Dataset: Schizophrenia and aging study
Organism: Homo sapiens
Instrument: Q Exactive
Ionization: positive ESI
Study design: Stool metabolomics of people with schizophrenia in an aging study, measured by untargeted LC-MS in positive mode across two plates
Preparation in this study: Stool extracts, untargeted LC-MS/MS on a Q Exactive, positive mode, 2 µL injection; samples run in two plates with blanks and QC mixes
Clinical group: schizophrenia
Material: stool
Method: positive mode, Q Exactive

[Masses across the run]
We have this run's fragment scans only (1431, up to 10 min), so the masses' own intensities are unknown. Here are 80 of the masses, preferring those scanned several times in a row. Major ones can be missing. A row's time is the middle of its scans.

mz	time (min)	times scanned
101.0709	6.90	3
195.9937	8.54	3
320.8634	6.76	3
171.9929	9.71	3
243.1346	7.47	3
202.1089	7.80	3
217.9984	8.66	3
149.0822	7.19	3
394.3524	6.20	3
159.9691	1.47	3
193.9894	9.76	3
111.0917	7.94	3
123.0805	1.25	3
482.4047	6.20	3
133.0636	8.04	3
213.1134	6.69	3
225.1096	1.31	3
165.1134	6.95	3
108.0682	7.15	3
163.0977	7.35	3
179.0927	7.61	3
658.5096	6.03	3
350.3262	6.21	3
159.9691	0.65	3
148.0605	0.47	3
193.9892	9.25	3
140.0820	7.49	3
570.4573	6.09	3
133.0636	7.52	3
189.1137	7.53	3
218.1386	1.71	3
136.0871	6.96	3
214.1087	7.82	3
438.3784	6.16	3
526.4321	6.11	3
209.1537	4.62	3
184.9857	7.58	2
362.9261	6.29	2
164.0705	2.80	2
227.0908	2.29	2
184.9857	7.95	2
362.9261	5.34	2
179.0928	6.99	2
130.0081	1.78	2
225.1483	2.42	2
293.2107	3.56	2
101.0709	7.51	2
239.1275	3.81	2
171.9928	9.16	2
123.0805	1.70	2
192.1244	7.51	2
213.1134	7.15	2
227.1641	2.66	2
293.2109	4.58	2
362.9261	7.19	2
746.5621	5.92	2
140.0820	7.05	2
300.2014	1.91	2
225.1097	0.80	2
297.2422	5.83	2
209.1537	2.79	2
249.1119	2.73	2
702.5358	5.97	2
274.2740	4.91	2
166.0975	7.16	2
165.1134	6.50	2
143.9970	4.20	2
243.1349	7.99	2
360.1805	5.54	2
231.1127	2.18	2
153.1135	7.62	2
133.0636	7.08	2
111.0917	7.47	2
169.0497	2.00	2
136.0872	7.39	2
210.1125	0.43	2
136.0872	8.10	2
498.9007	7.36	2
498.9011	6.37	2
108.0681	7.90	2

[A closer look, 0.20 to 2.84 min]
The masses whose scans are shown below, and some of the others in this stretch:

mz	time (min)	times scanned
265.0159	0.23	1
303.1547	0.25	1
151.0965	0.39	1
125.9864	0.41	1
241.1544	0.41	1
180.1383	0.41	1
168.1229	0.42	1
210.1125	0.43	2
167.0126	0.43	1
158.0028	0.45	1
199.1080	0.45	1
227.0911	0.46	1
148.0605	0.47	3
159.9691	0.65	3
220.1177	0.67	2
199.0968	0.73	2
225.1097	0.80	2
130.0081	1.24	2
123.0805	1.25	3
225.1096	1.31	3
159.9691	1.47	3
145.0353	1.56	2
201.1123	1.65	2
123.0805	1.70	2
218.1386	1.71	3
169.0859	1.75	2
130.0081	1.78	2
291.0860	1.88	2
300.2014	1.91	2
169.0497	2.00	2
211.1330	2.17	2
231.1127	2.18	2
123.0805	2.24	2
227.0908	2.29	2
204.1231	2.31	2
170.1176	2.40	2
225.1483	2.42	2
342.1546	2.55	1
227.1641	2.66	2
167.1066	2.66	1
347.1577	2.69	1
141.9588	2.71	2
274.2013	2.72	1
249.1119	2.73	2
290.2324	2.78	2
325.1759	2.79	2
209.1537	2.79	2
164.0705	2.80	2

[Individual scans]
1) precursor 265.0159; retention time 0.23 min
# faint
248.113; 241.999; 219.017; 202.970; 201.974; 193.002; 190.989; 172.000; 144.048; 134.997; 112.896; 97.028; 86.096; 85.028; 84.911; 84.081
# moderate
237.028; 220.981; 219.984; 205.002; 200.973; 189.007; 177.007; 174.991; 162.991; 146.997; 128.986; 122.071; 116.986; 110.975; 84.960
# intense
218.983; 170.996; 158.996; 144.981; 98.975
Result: Probably not a sample metabolite as such: calcium adduct ion, CaC12H10O3Na+.

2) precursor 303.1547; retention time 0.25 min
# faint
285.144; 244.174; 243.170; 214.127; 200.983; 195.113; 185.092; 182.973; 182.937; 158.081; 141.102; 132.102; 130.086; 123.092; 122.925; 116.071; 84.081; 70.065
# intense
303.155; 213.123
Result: Formula only (level 4): C13H22N2O6, [M+H]+.
Fragment ions:
- m/z 70.065 C4H8N+
- m/z 84.081 C5H10N+
- m/z 123.092 C7H11N2+
- m/z 213.123 C10H17N2O3+ loss of C3H6O3
- m/z 303.155 C13H23N2O6+ precursor

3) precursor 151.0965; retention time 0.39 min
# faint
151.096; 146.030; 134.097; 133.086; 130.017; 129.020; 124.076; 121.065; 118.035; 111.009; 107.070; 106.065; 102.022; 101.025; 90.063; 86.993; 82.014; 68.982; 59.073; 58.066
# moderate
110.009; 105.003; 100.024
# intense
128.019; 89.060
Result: Likely Triethylene glycol, OCCOCCOCCO (C6H14O4, [M+H]+). Some main peaks are unassigned, so the spectrum may be mixed.

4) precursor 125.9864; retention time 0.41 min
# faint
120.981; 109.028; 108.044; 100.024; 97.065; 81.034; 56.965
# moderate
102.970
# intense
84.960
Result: Probably not a sample metabolite as such: calcium adduct ion, CaC3H4NO2+.

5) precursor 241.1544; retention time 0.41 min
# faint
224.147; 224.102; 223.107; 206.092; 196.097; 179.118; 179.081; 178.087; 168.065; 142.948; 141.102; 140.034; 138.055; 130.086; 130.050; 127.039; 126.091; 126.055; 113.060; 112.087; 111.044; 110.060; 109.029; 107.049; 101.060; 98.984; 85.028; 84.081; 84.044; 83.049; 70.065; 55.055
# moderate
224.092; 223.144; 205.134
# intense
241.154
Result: Ion C12H21N2O3+, likely [M+H]+ of C12H20N2O3; structure open.
Fragment ions:
- m/z 55.055 C4H7+
- m/z 70.065 C4H8N+
- m/z 83.049 C5H7O+
- m/z 84.044 C4H6NO+
- m/z 84.081 C5H10N+
- m/z 85.028 C4H5O2+
- m/z 101.060 C5H9O2+
- m/z 107.049 C7H7O+
- m/z 109.029 C6H5O2+
- m/z 110.060 C6H8NO+
- m/z 111.044 C6H7O2+
- m/z 113.060 C6H9O2+
- m/z 126.055 C6H8NO2+
- m/z 126.091 C7H12NO+
- m/z 127.039 C6H7O3+
- m/z 130.050 C5H8NO3+
- m/z 130.086 C6H12NO2+
- m/z 138.055 C7H8NO2+
- m/z 140.034 C6H6NO3+
- m/z 141.102 C7H13N2O+
- m/z 168.065 C8H10NO3+ loss of C4H11N
- m/z 178.087 C10H12NO2+
- m/z 179.081 C9H11N2O2+
- m/z 179.118 C10H15N2O+ loss of C2H6O2
- m/z 196.097 C10H14NO3+ loss of C2H7N
- m/z 205.134 C12H17N2O+ loss of 2 H2O
- m/z 223.144 C12H19N2O2+ loss of H2O
- m/z 241.154 C12H21N2O3+ precursor
Structure candidates for C12H20N2O3 [M+H]+, most likely first:
- 0.08 6-amino-2-(hex-5-ynoylamino)hexanoic acid, C#CCCCC(=O)NC(CCCCN)C(=O)O
- 0.06 O=C(O)CCCCC1CCC2NC(=O)NC2C1
- 0.86 other

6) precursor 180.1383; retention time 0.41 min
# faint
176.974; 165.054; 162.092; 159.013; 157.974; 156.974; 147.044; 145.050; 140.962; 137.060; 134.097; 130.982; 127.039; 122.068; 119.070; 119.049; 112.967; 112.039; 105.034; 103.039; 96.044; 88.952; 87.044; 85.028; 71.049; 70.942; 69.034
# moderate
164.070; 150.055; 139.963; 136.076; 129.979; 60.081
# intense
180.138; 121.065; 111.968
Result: Ion C11H18NO+, likely [M]+ of C11H18NO; structure open.
Fragment ions:
- m/z 60.081 C3H10N+
- m/z 71.049 C4H7O+
- m/z 96.044 C5H6NO+ loss of C6H12
- m/z 121.065 C8H9O+ loss of C3H9N
- m/z 134.097 C9H12N+ loss of C2H6O
- m/z 136.076 C8H10NO+ loss of C3H8
- m/z 180.138 C11H18NO+ precursor
Structure candidates for C11H18NO [M]+, most likely first:
- 0.25 Candicine, C[N+](C)(C)CCc1ccc(O)cc1
- 0.75 other

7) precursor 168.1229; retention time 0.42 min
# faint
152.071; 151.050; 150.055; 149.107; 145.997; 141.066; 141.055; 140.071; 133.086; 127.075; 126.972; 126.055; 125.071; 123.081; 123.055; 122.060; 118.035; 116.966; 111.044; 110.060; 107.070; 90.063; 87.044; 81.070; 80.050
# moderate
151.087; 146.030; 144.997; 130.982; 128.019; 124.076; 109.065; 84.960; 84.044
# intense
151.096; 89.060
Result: Appears at about the same time as scan 3, and the two masses fit one molecule, C6H14O4, as [M+H]+ there and [M+NH4]+ here. Tentatively Triethylene glycol, OCCOCCOCCO (C6H14O4, [M+NH4]+).
Fragment ions:
- m/z 87.044 C4H7O2+
- m/z 89.060 C4H9O2+
- m/z 107.070 C4H11O3+ loss of C2H7NO
- m/z 133.086 C6H13O3+ loss of H2O + NH3
- m/z 151.096 C6H15O4+ loss of NH3
Structure candidates for C6H14O4 [M+NH4]+, most likely first:
- 0.69 Triethylene glycol, OCCOCCOCCO
- 0.31 other

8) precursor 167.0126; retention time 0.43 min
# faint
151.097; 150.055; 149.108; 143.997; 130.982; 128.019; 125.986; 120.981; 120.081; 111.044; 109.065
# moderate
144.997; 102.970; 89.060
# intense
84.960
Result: Likely inorganic or metal-containing ion.

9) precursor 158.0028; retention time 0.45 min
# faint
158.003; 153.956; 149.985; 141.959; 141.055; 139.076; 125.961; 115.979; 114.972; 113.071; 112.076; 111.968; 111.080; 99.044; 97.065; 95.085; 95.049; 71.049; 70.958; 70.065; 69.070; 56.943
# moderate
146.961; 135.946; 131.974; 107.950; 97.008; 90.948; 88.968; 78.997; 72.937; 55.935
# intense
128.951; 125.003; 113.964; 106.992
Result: Likely inorganic or metal-containing ion.

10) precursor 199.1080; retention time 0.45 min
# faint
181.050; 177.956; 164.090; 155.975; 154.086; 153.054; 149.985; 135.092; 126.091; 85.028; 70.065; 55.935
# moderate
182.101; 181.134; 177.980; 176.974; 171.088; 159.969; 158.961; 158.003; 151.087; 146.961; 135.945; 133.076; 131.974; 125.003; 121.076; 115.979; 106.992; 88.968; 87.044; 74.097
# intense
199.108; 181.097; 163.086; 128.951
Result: Tentative composition C9H15N2O3+.

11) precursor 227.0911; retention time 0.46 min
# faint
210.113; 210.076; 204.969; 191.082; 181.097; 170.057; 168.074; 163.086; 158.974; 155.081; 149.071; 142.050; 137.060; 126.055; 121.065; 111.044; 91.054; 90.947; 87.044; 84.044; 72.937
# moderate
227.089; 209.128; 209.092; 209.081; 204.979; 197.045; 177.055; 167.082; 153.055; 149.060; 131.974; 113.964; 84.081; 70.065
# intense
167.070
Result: Losses from the precursor: H2O to 209.081, C2H4O2 to 167.070. Small ions: 167.082 C8H11N2O2+, 155.081 C7H11N2O2+, 153.055 C8H9O3+, 121.065 C8H9O+, 111.044 C6H7O2+, 91.054 C7H7+, 87.044 C4H7O2+, 84.081 C5H10N+, 84.044 C4H6NO+, 70.065 C4H8N+. Often a marker: 70.065 (proline immonium); isomers are possible.

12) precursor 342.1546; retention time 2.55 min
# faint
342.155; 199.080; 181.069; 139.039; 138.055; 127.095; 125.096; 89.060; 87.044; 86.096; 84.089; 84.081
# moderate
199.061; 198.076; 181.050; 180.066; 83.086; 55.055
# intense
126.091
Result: Tentative composition C16H24NO7+.
Fragment ions:
- m/z 55.055 C4H7+
- m/z 83.086 C6H11+
- m/z 87.044 C4H7O2+
- m/z 126.091 C7H12NO+
- m/z 180.066 C9H10NO3+
- m/z 181.050 C9H9O4+
- m/z 198.076 C9H12NO4+
- m/z 199.061 C9H11O5+
- m/z 342.155 C16H24NO7+ precursor

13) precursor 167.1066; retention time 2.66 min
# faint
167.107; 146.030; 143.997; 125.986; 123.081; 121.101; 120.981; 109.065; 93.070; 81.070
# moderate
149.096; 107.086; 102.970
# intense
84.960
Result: Ion C10H15O2+, likely [M+H]+ of C10H14O2; structure open. Some main peaks are unassigned, so the spectrum may be mixed.

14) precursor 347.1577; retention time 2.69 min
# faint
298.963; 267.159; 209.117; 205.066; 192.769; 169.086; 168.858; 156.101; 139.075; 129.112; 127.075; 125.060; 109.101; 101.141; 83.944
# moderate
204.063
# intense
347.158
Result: Tentative composition C16H24N2NaO5+. This scan alone may not settle the call.
Fragment ions:
- m/z 109.101 C8H13+
- m/z 125.060 C7H9O2+
- m/z 127.075 C7H11O2+
- m/z 139.075 C8H11O2+
- m/z 156.101 C8H14NO2+
- m/z 169.086 C9H13O3+
- m/z 204.063 C9H11NNaO3+
- m/z 209.117 C12H17O3+
- m/z 267.159 C15H23O4+ loss of CHN2NaO
- m/z 347.158 C16H24N2NaO5+ precursor

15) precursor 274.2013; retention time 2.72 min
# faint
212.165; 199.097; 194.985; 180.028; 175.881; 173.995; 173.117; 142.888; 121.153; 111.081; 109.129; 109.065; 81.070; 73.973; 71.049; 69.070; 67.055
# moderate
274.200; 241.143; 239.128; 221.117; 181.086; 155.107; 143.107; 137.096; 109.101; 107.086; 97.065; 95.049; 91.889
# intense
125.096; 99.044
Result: Ion C14H28NO4+, likely [M+NH4]+ of C14H24O4; structure open.
Fragment ions:
- m/z 67.055 C5H7+
- m/z 69.070 C5H9+
- m/z 71.049 C4H7O+
- m/z 81.070 C6H9+
- m/z 95.049 C6H7O+
- m/z 97.065 C6H9O+
- m/z 99.044 C5H7O2+
- m/z 107.086 C8H11+
- m/z 109.065 C7H9O+
- m/z 109.101 C8H13+
- m/z 111.081 C7H11O+
- m/z 125.096 C8H13O+
- m/z 137.096 C9H13O+
- m/z 143.107 C8H15O2+
- m/z 155.107 C9H15O2+
- m/z 173.117 C9H17O3+
- m/z 212.165 C12H22NO2+ loss of C2H6O2
- m/z 274.200 C14H28NO4+ precursor

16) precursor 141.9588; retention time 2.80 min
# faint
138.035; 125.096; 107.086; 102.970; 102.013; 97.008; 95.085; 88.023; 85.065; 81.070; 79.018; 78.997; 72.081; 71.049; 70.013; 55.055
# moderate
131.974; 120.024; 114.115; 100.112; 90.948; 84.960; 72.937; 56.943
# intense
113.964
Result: Likely inorganic or metal-containing ion.

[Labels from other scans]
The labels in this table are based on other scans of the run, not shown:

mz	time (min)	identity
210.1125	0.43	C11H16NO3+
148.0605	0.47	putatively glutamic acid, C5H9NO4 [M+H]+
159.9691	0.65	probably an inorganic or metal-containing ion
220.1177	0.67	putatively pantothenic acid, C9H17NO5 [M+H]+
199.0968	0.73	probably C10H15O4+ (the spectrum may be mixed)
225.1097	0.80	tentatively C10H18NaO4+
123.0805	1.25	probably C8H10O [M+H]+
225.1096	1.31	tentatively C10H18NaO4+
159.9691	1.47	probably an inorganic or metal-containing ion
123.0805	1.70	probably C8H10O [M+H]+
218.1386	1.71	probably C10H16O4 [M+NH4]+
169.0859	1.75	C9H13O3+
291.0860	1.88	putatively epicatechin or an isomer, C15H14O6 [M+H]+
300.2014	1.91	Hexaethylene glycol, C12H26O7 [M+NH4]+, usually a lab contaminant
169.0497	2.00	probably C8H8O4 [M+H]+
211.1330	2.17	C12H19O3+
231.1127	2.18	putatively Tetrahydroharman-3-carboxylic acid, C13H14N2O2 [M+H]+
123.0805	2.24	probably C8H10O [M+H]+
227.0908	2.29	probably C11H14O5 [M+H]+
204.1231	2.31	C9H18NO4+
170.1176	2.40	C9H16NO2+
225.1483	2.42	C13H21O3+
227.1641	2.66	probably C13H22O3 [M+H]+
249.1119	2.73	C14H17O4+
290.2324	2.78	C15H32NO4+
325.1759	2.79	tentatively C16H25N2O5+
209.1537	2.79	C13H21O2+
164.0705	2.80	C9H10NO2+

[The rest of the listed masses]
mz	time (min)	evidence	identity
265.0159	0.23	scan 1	probably a calcium adduct ion
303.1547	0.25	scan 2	probably C13H22N2O6 [M+H]+
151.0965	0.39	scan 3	likely Triethylene glycol, C6H14O4 [M+H]+ (the spectrum may be mixed), usually a lab contaminant
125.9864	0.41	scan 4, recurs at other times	probably a calcium adduct ion (perhaps background, or a peak's tail)
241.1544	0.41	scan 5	probably C12H20N2O3 [M+H]+
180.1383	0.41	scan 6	probably C11H18NO [M]+
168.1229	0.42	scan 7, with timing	probably [M+NH4]+ of the molecule that gives 151.0965 (likely Triethylene glycol), usually a lab contaminant
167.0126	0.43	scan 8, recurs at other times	probably an inorganic or metal-containing ion (perhaps background, or a peak's tail)
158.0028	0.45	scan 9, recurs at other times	probably an inorganic or metal-containing ion (perhaps background, or a peak's tail)
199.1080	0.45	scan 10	tentatively C9H15N2O3+
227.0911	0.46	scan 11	not assigned
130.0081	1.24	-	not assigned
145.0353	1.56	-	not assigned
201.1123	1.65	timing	probably [M+H]+ of the molecule that gives 218.1386 (C10H16O4)
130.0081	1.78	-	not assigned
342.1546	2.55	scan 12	tentatively C16H24NO7+
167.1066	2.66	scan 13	probably C10H14O2 [M+H]+ (the spectrum may be mixed)
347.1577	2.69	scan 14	tentatively C16H24N2NaO5+
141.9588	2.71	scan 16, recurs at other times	probably an inorganic or metal-containing ion (perhaps background, or a peak's tail)
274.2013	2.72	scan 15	probably C14H24O4 [M+NH4]+

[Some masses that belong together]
- At 0.39 min, 2 masses probably come from one molecule, likely Triethylene glycol (C6H14O4), usually a lab contaminant: 151.0965 [M+H]+ and 168.1229 [M+NH4]+.
- At 1.71 min, 2 masses probably come from one molecule, C10H16O4: 218.1386 [M+NH4]+ and 201.1123 [M+H]+.